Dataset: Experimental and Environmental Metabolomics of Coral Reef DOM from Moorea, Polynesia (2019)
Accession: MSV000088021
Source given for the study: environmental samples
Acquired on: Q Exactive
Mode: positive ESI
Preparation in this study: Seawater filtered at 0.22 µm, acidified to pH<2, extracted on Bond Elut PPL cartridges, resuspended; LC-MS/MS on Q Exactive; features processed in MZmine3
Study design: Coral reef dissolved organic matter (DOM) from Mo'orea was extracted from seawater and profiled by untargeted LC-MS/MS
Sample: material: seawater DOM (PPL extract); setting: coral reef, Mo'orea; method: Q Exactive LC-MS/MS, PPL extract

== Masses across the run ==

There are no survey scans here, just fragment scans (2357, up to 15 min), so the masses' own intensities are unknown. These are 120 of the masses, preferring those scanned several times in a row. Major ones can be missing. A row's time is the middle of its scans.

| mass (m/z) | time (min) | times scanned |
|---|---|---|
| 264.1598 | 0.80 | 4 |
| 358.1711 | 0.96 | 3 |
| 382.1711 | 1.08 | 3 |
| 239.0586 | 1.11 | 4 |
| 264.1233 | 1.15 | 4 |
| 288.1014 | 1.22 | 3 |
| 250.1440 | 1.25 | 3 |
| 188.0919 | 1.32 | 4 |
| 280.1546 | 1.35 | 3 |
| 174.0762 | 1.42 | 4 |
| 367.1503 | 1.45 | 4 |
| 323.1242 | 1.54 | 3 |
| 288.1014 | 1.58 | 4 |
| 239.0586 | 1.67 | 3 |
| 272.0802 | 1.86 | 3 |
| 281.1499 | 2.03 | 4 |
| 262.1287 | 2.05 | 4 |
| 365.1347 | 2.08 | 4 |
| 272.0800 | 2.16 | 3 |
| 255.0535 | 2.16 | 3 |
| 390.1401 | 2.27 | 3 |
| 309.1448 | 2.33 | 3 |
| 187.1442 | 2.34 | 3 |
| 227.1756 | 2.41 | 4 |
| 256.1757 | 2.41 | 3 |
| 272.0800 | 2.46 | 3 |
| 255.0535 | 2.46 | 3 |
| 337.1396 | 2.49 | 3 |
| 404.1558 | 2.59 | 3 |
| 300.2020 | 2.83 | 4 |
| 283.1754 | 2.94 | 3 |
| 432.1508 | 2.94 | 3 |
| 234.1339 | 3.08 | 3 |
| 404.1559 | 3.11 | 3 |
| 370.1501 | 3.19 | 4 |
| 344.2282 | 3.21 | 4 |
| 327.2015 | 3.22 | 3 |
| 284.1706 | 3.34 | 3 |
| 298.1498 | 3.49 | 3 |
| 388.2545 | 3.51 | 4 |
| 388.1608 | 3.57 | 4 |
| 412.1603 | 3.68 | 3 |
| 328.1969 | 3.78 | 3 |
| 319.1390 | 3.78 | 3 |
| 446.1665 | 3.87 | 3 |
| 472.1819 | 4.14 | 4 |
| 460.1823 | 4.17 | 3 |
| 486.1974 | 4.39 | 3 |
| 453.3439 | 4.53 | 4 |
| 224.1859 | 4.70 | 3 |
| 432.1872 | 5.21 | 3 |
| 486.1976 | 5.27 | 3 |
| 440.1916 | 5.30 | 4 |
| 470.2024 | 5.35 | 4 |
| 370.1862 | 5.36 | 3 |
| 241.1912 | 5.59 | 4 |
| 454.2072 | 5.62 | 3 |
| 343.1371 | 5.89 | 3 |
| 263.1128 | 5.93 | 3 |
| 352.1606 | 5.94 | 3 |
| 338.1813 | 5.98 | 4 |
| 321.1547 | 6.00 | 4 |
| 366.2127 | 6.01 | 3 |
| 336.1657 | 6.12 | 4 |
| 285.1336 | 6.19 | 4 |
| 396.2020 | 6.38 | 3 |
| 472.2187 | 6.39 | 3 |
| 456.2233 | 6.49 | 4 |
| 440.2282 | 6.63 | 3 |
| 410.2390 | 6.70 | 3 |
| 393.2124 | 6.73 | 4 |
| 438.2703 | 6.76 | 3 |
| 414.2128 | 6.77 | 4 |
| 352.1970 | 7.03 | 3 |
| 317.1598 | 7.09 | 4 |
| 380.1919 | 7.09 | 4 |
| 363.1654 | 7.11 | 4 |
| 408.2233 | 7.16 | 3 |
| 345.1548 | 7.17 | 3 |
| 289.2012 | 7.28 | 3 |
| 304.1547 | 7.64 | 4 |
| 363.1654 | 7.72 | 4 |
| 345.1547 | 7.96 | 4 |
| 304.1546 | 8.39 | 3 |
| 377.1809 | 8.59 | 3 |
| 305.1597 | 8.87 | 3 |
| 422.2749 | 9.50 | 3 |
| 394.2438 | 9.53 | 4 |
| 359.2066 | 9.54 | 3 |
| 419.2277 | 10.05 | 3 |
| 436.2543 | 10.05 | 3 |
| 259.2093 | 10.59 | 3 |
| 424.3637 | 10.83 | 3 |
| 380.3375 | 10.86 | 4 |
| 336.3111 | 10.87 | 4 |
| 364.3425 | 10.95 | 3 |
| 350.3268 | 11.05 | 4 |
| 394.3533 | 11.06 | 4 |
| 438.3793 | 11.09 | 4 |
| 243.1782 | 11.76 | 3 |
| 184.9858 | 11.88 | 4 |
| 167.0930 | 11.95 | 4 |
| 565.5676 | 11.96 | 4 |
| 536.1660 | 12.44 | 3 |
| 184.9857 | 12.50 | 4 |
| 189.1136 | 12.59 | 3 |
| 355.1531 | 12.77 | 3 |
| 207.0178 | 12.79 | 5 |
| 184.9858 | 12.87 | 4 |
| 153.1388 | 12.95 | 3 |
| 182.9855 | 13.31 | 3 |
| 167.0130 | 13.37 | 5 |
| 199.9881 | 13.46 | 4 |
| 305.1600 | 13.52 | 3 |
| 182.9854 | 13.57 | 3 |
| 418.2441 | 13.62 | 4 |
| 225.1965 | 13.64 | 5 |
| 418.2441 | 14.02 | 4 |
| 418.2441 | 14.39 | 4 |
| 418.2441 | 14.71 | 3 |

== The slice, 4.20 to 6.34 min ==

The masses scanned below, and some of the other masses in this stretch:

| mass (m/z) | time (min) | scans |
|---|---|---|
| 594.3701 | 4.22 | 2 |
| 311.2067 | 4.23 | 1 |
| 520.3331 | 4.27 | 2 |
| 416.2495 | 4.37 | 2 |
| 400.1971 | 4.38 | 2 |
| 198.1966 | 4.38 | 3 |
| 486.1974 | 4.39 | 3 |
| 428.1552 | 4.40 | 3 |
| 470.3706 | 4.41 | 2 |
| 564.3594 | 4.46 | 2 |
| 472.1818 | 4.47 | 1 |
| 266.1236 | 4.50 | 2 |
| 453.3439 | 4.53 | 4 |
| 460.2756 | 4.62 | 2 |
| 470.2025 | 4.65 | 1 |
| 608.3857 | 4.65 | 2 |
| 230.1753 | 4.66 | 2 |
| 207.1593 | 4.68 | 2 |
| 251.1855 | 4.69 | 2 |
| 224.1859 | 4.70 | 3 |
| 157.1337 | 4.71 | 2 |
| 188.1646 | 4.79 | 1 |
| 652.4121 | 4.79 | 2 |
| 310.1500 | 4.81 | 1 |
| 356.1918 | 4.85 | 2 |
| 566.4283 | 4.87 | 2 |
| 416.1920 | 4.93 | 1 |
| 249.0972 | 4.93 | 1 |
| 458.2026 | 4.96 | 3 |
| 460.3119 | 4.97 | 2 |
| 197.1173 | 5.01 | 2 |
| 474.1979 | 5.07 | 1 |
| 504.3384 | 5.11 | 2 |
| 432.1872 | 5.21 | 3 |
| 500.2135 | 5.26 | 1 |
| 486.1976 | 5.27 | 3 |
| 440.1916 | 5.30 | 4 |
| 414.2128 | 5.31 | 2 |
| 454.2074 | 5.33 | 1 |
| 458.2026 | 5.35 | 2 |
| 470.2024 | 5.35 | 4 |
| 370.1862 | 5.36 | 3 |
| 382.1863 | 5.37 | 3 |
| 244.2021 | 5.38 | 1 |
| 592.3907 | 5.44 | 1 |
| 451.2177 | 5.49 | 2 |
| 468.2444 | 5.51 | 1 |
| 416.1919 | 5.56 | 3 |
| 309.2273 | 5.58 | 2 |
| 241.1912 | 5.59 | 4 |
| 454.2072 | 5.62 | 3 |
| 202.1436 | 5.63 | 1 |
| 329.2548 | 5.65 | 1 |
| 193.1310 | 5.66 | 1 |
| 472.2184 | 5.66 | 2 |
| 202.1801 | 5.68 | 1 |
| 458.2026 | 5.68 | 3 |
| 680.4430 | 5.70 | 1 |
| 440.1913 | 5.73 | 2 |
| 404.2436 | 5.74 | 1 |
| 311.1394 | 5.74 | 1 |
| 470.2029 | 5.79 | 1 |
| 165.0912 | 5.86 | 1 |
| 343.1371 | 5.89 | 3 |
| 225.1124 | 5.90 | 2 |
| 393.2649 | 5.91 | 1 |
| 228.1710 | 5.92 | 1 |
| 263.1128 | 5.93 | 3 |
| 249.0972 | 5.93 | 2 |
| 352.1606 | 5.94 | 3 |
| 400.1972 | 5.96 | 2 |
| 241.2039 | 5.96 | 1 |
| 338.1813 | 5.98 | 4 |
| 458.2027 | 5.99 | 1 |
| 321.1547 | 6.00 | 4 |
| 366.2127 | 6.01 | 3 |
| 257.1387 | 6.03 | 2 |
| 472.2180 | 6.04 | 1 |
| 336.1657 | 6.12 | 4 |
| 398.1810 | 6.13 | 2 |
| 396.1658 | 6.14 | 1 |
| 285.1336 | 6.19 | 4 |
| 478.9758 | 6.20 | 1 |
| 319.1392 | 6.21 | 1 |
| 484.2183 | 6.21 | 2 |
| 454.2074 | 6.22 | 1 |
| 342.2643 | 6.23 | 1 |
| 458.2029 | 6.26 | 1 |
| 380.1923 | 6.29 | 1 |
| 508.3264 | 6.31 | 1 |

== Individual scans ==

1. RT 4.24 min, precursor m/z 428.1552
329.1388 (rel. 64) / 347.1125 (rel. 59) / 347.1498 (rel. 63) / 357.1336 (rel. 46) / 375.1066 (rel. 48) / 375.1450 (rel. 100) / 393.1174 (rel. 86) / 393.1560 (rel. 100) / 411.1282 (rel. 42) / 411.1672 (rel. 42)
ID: The ion is C19H26NO10+.
Assigned peaks:
347.1125: C18H19O7+
393.1174: C19H21O9+ (H2O + NH3 lost)
411.1282: C19H23O10+ (NH3 lost)

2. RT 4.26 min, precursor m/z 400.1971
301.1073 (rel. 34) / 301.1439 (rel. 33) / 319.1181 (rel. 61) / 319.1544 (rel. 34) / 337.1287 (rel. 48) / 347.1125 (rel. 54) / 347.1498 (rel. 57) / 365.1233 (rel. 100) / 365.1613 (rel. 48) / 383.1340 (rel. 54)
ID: Ion C19H30NO8+, likely [M+NH4]+ of C19H26O8; structure open.
Assigned peaks:
301.1073: C17H17O5+
301.1439: C18H21O4+
319.1181: C17H19O6+
319.1544: C18H23O5+
337.1287: C17H21O7+
347.1498: C19H23O6+ (2 H2O + NH3 lost)

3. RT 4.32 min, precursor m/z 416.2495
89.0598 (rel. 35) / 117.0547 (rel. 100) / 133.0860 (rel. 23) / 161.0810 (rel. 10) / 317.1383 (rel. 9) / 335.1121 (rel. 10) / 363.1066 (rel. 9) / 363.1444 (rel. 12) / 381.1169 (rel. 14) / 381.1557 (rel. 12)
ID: Tentatively COC(=O)COCCOCCOCCOCCOCCOCCOCCO or a related isomer (C17H34O10, [M+NH4]+). Class: Carboxylic acids and derivatives.
Assigned peaks:
89.0598: C4H9O2+
117.0547: C5H9O3+
133.0860: C6H13O3+
161.0810: C7H13O4+
Chance of each structure for C17H34O10 [M+NH4]+:
COC(=O)COCCOCCOCCOCCOCCOCCOCCO: 38%
none of these: 62%

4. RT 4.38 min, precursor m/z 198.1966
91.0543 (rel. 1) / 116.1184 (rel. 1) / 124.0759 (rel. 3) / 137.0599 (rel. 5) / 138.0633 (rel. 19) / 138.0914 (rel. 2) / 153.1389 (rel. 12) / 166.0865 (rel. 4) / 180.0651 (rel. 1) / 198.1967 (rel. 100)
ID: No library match. Formula: undetermined. Neutral losses: C2H7N to 153.1389. Small ions: 153.1389 C9H17N2+, 116.1184 C5H14N3+.

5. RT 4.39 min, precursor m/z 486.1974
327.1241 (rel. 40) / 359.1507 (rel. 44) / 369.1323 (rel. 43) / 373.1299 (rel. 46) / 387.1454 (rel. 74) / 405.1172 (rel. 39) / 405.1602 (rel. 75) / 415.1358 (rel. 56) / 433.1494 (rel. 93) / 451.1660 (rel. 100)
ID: Ion C22H32NO11+, likely [M+NH4]+ of C22H28O11; structure open.

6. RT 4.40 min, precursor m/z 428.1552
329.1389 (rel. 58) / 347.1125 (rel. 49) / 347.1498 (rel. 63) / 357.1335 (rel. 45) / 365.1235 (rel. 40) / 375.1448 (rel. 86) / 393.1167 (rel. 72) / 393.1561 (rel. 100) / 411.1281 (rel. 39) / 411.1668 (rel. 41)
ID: Ion C19H26NO10+, likely [M+NH4]+ of C19H22O10; structure open.
Assigned peaks:
347.1125: C18H19O7+
365.1235: C18H21O8+ (CH5NO2 lost)
411.1281: C19H23O10+ (NH3 lost)

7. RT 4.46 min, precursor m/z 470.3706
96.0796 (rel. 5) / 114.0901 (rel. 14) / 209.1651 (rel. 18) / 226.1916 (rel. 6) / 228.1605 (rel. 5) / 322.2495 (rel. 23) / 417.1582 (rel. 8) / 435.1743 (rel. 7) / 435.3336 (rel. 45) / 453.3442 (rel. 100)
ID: Tentatively O=C1CCCCCNC(=O)CCCCCNC(=O)CCCCCNC(=O)CCCCCN1 or a related isomer (C24H44N4O4, [M+NH4]+).
Assigned peaks:
209.1651: C12H21N2O+
226.1916: C12H24N3O+
228.1605: C12H22NO3+
322.2495: C18H32N3O2+
435.3336: C24H43N4O3+ (H2O + NH3 lost)
453.3442: C24H45N4O4+ (NH3 lost)
Chance of each structure for C24H44N4O4 [M+NH4]+:
O=C1CCCCCNC(=O)CCCCCNC(=O)CCCCCNC(=O)CCCCCN1: 27%
none of these: 73%

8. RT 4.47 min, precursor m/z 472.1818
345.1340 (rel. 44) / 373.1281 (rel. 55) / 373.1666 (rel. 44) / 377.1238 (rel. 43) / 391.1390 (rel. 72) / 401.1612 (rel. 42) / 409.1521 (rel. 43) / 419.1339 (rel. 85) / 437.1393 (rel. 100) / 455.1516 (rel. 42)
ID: Ion C21H30NO11+, likely [M+NH4]+ of C21H26O11; structure open.
Assigned peaks:
345.1340: C19H21O6+
373.1281: C20H21O7+
377.1238: C19H21O8+
391.1390: C20H23O8+
419.1339: C21H23O9+ (2 H2O + NH3 lost)

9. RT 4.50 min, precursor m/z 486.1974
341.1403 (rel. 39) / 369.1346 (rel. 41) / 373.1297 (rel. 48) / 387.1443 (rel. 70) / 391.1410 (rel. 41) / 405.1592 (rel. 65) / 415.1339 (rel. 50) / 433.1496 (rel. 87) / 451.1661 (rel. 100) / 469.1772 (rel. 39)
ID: The ion is C22H32NO11+.

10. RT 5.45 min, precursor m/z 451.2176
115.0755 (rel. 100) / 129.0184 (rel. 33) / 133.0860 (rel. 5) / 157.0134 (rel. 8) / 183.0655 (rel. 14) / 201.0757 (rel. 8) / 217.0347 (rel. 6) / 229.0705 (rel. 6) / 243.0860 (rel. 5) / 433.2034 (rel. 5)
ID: Ion C20H35O11+, likely [M+H]+ of C20H34O11; structure open.
Assigned peaks:
115.0755: C6H11O2+
129.0184: C5H5O4+
133.0860: C6H13O3+
157.0134: C6H5O5+
183.0655: C9H11O4+
201.0757: C9H13O5+
217.0347: C8H9O7+
229.0705: C10H13O6+
243.0860: C11H15O6+

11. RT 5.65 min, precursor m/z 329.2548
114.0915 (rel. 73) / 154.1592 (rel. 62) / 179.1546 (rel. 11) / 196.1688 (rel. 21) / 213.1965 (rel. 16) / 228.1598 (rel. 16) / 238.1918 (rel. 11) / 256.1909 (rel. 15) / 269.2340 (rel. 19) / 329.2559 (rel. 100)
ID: Ion C16H33N4O3+, likely [M+H]+ of C16H32N4O3; structure open.
Assigned peaks:
114.0915: C6H12NO+
154.1592: C10H20N+
179.1546: C11H19N2+
213.1965: C12H25N2O+
228.1598: C12H22NO3+
238.1918: C13H24N3O+ (C3H9NO2 lost)
256.1909: C14H26NO3+ (C2H7N3 lost)
269.2340: C14H29N4O+ (C2H4O2 lost)
329.2559: C16H33N4O3+ (precursor)

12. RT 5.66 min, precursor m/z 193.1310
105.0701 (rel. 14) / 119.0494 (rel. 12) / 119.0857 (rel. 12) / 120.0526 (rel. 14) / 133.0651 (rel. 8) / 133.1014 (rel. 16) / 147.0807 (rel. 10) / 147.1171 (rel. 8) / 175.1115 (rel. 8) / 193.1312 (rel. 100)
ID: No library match. Formula: undetermined.

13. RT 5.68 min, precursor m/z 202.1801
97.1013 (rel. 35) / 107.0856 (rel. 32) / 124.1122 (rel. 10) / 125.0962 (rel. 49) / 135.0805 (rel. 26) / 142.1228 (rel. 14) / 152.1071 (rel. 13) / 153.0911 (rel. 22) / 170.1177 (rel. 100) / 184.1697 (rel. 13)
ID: The ion is C11H24NO2+. Some main peaks are unassigned, so the spectrum may be mixed.

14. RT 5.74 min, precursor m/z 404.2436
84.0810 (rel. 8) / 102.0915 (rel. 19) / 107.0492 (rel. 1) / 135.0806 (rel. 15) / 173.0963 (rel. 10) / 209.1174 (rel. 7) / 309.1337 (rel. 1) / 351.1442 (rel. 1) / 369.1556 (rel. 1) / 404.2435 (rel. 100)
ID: Ion C23H34NO5+, likely [M+H]+ of C23H33NO5; structure open.
Assigned peaks:
84.0810: C5H10N+
102.0915: C5H12NO+
107.0492: C7H7O+
135.0806: C9H11O+
173.0963: C12H13O+
209.1174: C12H17O3+
404.2435: C23H34NO5+ (precursor)
Chance of each structure for C23H33NO5 [M+H]+:
CN(C)CC(O)COc1ccc(C(C)(C)c2ccc(OCC(O)CO)cc2)cc1 (in silico): 10%
CCNCC(O)COc1ccc(C(C)(C)c2ccc(OCC(O)CO)cc2)cc1 (in silico): 9%
none of these: 81%

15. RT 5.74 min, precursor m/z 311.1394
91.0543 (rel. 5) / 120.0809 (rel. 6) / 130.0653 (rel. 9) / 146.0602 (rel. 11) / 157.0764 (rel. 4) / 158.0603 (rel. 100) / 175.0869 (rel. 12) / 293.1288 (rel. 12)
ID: Ion C18H19N2O3+, likely [M+H]+ of C18H18N2O3; structure open.
Assigned peaks:
91.0543: C7H7+
120.0809: C8H10N+
130.0653: C9H8N+
146.0602: C9H8NO+
157.0764: C10H9N2+
158.0603: C10H8NO+
175.0869: C10H11N2O+
293.1288: C18H17N2O2+ (H2O lost)
Chance of each structure for C18H18N2O3 [M+H]+:
O=C(Cc1ccccc1)NCCC1(O)C(=O)Nc2ccccc21 (in silico): 14%
none of these: 86%

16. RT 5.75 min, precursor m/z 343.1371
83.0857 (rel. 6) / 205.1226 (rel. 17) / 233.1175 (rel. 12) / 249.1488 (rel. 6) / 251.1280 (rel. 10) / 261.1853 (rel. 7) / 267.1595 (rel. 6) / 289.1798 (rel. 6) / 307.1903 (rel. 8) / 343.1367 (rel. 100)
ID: Tentative composition C14H24NaO8+. This scan alone may not settle the call.
Assigned peaks:
83.0857: C6H11+
205.1226: C13H17O2+
251.1280: C14H19O4+
343.1367: C14H24NaO8+ (precursor)

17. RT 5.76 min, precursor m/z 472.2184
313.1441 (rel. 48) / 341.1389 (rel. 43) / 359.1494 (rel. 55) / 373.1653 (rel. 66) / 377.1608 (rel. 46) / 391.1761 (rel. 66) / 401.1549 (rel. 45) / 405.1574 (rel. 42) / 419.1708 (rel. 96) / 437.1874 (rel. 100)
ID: Ion C22H34NO10+, likely [M+NH4]+ of C22H30O10; structure open.
Assigned peaks:
313.1441: C19H21O4+
341.1389: C20H21O5+
359.1494: C20H23O6+
373.1653: C21H25O6+
377.1608: C20H25O7+
391.1761: C21H27O7+
419.1708: C22H27O8+ (2 H2O + NH3 lost)

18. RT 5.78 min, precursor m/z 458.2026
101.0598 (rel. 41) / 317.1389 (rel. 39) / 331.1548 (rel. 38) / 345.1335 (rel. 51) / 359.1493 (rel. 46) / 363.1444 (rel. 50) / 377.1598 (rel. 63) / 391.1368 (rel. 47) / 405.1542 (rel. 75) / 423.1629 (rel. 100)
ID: Ion C21H32NO10+, likely [M+NH4]+ of C21H28O10; structure open.
Assigned peaks:
101.0598: C5H9O2+
317.1389: C18H21O5+
331.1548: C19H23O5+
345.1335: C19H21O6+
359.1493: C20H23O6+
363.1444: C19H23O7+
377.1598: C20H25O7+
405.1542: C21H25O8+ (2 H2O + NH3 lost)

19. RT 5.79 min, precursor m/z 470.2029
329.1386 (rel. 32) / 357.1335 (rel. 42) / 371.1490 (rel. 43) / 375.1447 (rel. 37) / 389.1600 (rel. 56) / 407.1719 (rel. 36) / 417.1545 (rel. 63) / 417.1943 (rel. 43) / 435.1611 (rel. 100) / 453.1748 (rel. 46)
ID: The ion is C22H32NO10+.
Assigned peaks:
329.1386: C19H21O5+
357.1335: C20H21O6+
371.1490: C21H23O6+
375.1447: C20H23O7+
389.1600: C21H25O7+
417.1545: C22H25O8+ (2 H2O + NH3 lost)
453.1748: C22H29O10+ (NH3 lost)

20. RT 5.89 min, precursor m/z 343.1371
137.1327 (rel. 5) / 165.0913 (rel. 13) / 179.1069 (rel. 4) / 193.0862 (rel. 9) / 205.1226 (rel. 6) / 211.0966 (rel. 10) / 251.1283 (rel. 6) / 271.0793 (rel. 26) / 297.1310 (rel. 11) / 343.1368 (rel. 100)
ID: Tentative composition C14H24NaO8+.
Assigned peaks:
137.1327: C10H17+
165.0913: C10H13O2+
179.1069: C11H15O2+
193.0862: C11H13O3+
205.1226: C13H17O2+
211.0966: C11H15O4+
251.1283: C14H19O4+
271.0793: C10H16NaO7+ (C4H8O lost)
297.1310: C13H22NaO6+ (CH2O2 lost)
343.1368: C14H24NaO8+ (precursor)

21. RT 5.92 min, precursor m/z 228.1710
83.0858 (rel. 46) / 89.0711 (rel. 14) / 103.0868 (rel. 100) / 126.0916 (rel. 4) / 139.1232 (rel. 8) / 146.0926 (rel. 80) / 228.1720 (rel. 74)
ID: Tentative composition C11H22N3O2+.
Assigned peaks:
83.0858: C6H11+
89.0711: C3H9N2O+
103.0868: C4H11N2O+
126.0916: C7H12NO+
139.1232: C8H15N2+ (C3H7NO2 lost)
146.0926: C5H12N3O2+ (C6H10 lost)
228.1720: C11H22N3O2+ (precursor)

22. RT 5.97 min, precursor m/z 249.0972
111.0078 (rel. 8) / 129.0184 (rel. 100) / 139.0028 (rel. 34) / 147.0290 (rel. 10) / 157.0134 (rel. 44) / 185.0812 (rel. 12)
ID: Tentatively 2-(2-butoxy-2-oxoethyl)-2-hydroxybutanedioic acid, CCCCOC(=O)CC(O)(CC(=O)O)C(=O)O or a related isomer (C10H16O7, [M+H]+).
Assigned peaks:
111.0078: C5H3O3+
129.0184: C5H5O4+
147.0290: C5H7O5+
185.0812: C9H13O4+ (CH2O2 + H2O lost)
Chance of each structure for C10H16O7 [M+H]+:
2-(2-butoxy-2-oxoethyl)-2-hydroxybutanedioic acid, CCCCOC(=O)CC(O)(CC(=O)O)C(=O)O: 46%
none of these: 54%

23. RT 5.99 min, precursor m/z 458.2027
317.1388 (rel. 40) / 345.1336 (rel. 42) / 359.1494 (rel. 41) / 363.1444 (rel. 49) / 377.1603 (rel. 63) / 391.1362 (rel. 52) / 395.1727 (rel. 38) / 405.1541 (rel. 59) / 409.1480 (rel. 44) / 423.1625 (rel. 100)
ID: Ion C21H32NO10+, likely [M+NH4]+ of C21H28O10; structure open.
Assigned peaks:
317.1388: C18H21O5+
345.1336: C19H21O6+
359.1494: C20H23O6+
363.1444: C19H23O7+
377.1603: C20H25O7+
405.1541: C21H25O8+ (2 H2O + NH3 lost)

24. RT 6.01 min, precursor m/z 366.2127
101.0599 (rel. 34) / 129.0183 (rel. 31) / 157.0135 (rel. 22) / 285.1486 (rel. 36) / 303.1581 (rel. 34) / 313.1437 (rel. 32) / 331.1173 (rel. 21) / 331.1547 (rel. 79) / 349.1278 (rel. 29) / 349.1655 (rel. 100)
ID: Tentative composition C16H32NO8+. This ion alone may not settle the call. Some main peaks are unassigned, so the spectrum may be mixed.

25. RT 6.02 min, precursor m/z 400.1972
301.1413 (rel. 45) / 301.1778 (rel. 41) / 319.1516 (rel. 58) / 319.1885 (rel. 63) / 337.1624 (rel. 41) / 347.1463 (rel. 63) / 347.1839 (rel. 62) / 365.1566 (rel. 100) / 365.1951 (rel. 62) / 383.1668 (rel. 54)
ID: The ion is C19H30NO8+. This scan alone may not settle the call.

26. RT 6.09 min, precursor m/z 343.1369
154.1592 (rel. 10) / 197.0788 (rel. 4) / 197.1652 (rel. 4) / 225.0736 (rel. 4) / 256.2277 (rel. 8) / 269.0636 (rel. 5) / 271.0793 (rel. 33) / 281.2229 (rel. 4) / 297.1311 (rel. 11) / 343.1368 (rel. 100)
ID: Ion C14H24NaO8+, likely [M+Na]+ of C14H24O8; structure open.
Assigned peaks:
197.0788: C8H14NaO4+
225.0736: C9H14NaO5+
269.0636: C10H14NaO7+ (C4H10O lost)
271.0793: C10H16NaO7+ (C4H8O lost)
297.1311: C13H22NaO6+ (CH2O2 lost)
343.1368: C14H24NaO8+ (precursor)

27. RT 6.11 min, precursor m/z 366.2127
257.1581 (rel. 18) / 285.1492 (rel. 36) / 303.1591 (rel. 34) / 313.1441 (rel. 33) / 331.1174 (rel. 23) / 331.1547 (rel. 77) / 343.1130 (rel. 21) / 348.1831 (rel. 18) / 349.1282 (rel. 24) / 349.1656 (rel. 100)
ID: Tentative composition C16H32NO8+. This ion alone may not settle the call. Some main peaks are unassigned, so the spectrum may be mixed.

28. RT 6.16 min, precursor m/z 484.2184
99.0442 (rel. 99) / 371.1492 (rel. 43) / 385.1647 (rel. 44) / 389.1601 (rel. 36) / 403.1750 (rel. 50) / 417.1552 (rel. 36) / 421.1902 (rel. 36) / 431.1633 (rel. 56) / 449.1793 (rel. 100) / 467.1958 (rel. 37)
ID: The ion is C23H34NO10+.
Assigned peaks:
99.0442: C5H7O2+
371.1492: C21H23O6+
385.1647: C22H25O6+
389.1601: C21H25O7+
403.1750: C22H27O7+
417.1552: C22H25O8+

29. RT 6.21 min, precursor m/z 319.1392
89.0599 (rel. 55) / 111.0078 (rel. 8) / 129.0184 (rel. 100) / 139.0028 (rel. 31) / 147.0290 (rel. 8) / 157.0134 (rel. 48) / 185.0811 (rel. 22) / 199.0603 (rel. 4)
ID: Ion C14H23O8+, likely [M+H]+ of C14H22O8; structure open. Class: Carboxylic acids and derivatives.
Assigned peaks:
89.0599: C4H9O2+
111.0078: C5H3O3+
129.0184: C5H5O4+
147.0290: C5H7O5+
157.0134: C6H5O5+
185.0811: C9H13O4+
199.0603: C9H11O5+

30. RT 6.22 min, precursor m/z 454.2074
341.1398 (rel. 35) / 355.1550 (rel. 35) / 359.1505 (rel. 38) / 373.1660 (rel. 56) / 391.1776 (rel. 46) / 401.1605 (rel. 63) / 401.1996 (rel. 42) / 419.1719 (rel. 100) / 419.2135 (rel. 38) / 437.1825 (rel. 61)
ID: Ion C22H32NO9+, likely [M+NH4]+ of C22H28O9; structure open.

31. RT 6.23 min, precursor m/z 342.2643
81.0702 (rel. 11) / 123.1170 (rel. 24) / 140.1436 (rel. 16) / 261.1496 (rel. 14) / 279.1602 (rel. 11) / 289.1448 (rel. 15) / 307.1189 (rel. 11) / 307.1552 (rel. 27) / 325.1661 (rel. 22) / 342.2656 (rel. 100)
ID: Tentative composition C19H36NO4+.

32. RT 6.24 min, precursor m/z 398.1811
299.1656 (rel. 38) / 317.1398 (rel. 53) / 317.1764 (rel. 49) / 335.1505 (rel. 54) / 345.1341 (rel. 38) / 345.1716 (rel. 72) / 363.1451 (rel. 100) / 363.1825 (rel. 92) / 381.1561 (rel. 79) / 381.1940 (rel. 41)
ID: Ion C19H28NO8+, likely [M+NH4]+ of C19H24O8; structure open.

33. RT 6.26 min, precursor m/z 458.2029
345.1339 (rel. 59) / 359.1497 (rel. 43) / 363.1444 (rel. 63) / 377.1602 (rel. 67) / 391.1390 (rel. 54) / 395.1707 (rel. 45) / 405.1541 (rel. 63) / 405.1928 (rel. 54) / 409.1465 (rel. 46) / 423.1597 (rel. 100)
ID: Ion C21H32NO10+, likely [M+NH4]+ of C21H28O10; structure open.
Assigned peaks:
345.1339: C19H21O6+
359.1497: C20H23O6+
363.1444: C19H23O7+
377.1602: C20H25O7+
391.1390: C20H23O8+
395.1707: C20H27O8+ (CH5NO2 lost)
405.1541: C21H25O8+ (2 H2O + NH3 lost)

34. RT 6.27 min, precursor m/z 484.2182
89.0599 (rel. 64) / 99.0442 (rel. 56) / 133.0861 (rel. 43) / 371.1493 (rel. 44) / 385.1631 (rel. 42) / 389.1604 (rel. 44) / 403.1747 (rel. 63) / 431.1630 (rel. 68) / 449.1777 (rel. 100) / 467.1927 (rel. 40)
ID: The ion is C23H34NO10+.
Assigned peaks:
89.0599: C4H9O2+
99.0442: C5H7O2+
133.0861: C6H13O3+
371.1493: C21H23O6+
389.1604: C21H25O7+
403.1747: C22H27O7+
467.1927: C23H31O10+ (NH3 lost)

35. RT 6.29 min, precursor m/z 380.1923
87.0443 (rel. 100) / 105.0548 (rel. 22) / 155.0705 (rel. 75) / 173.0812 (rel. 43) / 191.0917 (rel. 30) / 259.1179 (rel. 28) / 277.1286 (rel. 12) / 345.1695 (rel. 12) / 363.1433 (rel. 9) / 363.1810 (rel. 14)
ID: Likely CC(O)CC(=O)OC(C)CC(=O)OC(C)CC(=O)OC(C)CC(=O)O (C16H26O9, [M+NH4]+).
Assigned peaks:
87.0443: C4H7O2+
105.0548: C4H9O3+
155.0705: C8H11O3+
173.0812: C8H13O4+
191.0917: C8H15O5+
259.1179: C12H19O6+
277.1286: C12H21O7+
Chance of each structure for C16H26O9 [M+NH4]+:
CC(O)CC(=O)OC(C)CC(=O)OC(C)CC(=O)OC(C)CC(=O)O: 70%
none of these: 30%

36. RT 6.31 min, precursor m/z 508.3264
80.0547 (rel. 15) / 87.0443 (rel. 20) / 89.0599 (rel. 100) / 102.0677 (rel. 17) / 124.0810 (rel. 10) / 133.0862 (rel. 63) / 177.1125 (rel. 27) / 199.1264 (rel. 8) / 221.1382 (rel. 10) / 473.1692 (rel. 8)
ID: Tentative composition C28H46NO7+. This scan alone may not settle the call.
Assigned peaks:
87.0443: C4H7O2+

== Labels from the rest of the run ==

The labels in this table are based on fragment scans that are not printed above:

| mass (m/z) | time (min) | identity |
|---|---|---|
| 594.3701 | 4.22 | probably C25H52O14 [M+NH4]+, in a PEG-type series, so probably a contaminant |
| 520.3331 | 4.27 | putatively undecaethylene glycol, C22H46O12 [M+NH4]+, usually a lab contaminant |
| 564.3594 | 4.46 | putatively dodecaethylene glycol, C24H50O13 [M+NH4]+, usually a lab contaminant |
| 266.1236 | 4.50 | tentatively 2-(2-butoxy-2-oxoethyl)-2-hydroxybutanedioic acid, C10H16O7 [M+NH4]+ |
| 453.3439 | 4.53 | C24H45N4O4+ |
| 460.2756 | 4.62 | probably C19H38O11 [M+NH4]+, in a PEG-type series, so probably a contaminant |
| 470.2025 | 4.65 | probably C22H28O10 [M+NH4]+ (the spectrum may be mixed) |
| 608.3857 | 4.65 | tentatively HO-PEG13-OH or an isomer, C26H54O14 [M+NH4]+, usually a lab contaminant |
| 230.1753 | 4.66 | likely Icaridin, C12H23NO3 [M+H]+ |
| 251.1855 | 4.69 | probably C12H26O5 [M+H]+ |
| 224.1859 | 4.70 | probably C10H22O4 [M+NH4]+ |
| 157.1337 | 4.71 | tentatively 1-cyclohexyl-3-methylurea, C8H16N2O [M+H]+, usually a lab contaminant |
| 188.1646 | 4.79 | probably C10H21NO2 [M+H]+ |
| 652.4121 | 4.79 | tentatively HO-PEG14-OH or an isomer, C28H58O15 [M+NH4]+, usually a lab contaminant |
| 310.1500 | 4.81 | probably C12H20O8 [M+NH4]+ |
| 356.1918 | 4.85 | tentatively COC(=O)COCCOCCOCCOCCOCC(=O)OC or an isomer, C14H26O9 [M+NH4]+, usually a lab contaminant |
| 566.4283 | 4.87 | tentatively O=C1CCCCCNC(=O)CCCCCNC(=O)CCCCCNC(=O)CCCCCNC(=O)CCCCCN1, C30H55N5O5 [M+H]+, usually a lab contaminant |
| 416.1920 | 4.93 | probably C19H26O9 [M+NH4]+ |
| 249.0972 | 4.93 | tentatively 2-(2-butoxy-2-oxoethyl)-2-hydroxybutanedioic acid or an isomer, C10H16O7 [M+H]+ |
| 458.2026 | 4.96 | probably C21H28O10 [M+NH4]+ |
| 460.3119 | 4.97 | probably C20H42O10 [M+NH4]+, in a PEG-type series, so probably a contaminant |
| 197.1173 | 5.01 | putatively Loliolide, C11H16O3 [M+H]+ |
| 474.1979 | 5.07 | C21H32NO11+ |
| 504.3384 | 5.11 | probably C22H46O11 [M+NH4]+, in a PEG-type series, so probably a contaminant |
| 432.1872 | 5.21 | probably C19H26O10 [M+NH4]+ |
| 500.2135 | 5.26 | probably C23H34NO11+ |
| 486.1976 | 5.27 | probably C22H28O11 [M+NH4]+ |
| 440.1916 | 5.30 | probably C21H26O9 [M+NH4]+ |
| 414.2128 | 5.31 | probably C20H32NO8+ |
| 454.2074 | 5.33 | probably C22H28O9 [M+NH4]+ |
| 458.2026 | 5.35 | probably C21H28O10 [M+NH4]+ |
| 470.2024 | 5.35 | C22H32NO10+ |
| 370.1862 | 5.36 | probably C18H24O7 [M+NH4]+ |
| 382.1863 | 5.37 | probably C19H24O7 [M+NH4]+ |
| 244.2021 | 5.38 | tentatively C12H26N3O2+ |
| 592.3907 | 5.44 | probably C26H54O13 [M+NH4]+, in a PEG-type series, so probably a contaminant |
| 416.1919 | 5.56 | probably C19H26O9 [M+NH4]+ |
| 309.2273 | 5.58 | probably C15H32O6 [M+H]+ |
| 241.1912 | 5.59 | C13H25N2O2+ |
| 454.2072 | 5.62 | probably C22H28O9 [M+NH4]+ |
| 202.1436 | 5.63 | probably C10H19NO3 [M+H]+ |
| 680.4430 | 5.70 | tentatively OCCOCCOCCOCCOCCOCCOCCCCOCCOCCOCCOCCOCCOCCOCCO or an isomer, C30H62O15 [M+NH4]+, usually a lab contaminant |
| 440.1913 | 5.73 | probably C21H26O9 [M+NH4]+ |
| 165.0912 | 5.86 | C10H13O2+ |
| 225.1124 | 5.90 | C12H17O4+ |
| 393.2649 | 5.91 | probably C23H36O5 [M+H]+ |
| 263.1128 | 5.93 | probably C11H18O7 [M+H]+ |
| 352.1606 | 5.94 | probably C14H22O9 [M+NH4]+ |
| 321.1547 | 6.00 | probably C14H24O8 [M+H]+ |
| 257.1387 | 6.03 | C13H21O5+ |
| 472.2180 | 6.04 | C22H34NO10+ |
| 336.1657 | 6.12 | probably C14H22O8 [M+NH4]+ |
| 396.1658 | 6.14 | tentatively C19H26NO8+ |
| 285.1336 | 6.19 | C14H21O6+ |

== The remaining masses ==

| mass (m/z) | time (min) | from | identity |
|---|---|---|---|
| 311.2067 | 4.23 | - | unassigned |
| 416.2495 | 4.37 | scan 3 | tentatively COC(=O)COCCOCCOCCOCCOCCOCCOCCO or an isomer, C17H34O10 [M+NH4]+, usually a lab contaminant |
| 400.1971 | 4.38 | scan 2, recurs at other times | probably C19H26O8 [M+NH4]+ (perhaps background, or a peak's tail) |
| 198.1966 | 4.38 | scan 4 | unassigned |
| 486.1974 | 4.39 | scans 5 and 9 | probably C22H28O11 [M+NH4]+ |
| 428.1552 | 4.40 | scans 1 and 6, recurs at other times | probably C19H22O10 [M+NH4]+ (perhaps background, or a peak's tail) |
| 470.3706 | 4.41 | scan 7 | tentatively O=C1CCCCCNC(=O)CCCCCNC(=O)CCCCCNC(=O)CCCCCN1 or an isomer, C24H44N4O4 [M+NH4]+, usually a lab contaminant |
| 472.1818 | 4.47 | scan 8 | probably C21H26O11 [M+NH4]+ |
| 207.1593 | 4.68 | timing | probably [M+H]+ of the molecule that gives 224.1859 (C10H22O4) |
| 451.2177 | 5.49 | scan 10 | probably C20H34O11 [M+H]+ |
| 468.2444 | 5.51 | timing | probably [M+NH4]+ of the molecule that gives 451.2177 (C20H34O11) |
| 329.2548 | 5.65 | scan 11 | probably C16H32N4O3 [M+H]+ |
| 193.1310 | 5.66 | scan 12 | unassigned |
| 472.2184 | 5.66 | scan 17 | probably C22H30O10 [M+NH4]+ |
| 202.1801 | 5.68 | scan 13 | probably C11H24NO2+ (the spectrum may be mixed) |
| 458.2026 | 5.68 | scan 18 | probably C21H28O10 [M+NH4]+ |
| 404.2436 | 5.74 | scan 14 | probably C23H33NO5 [M+H]+ |
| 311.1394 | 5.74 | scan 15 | probably C18H18N2O3 [M+H]+ |
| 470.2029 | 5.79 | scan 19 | C22H32NO10+ |
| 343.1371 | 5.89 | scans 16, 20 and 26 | probably C14H24O8 [M+Na]+ |
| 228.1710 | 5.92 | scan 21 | tentatively C11H22N3O2+ |
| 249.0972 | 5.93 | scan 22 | tentatively 2-(2-butoxy-2-oxoethyl)-2-hydroxybutanedioic acid or an isomer, C10H16O7 [M+H]+ |
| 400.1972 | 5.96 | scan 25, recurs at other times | probably C19H30NO8+ (perhaps background, or a peak's tail) |
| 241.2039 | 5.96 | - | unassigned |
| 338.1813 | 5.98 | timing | probably [M+NH4]+ of the molecule that gives 321.1547 (C14H24O8) |
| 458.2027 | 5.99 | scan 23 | probably C21H28O10 [M+NH4]+ |
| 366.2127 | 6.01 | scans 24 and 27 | tentatively C16H32NO8+ (the spectrum may be mixed) |
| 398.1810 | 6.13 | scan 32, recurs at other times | probably C19H24O8 [M+NH4]+ (perhaps background, or a peak's tail) |
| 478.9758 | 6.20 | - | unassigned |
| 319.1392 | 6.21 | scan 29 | probably C14H22O8 [M+H]+ |
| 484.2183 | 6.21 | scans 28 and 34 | C23H34NO10+ |
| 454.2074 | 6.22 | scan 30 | probably C22H28O9 [M+NH4]+ |
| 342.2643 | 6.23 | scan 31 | tentatively C19H36NO4+ |
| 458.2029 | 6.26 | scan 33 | probably C21H28O10 [M+NH4]+ |
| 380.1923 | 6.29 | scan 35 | likely CC(O)CC(=O)OC(C)CC(=O)OC(C)CC(=O)OC(C)CC(=O)O, C16H26O9 [M+NH4]+ |
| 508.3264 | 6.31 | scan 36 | tentatively C28H46NO7+ |

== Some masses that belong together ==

- At 4.70 min, 2 masses probably come from one molecule, C10H22O4: 224.1859 [M+NH4]+ and 207.1593 [M+H]+.
- At 5.49 min, 2 masses probably come from one molecule, C20H34O11: 451.2177 [M+H]+ and 468.2444 [M+NH4]+.
- At 6.00 min, 2 masses probably come from one molecule, C14H24O8: 321.1547 [M+H]+ and 338.1813 [M+NH4]+.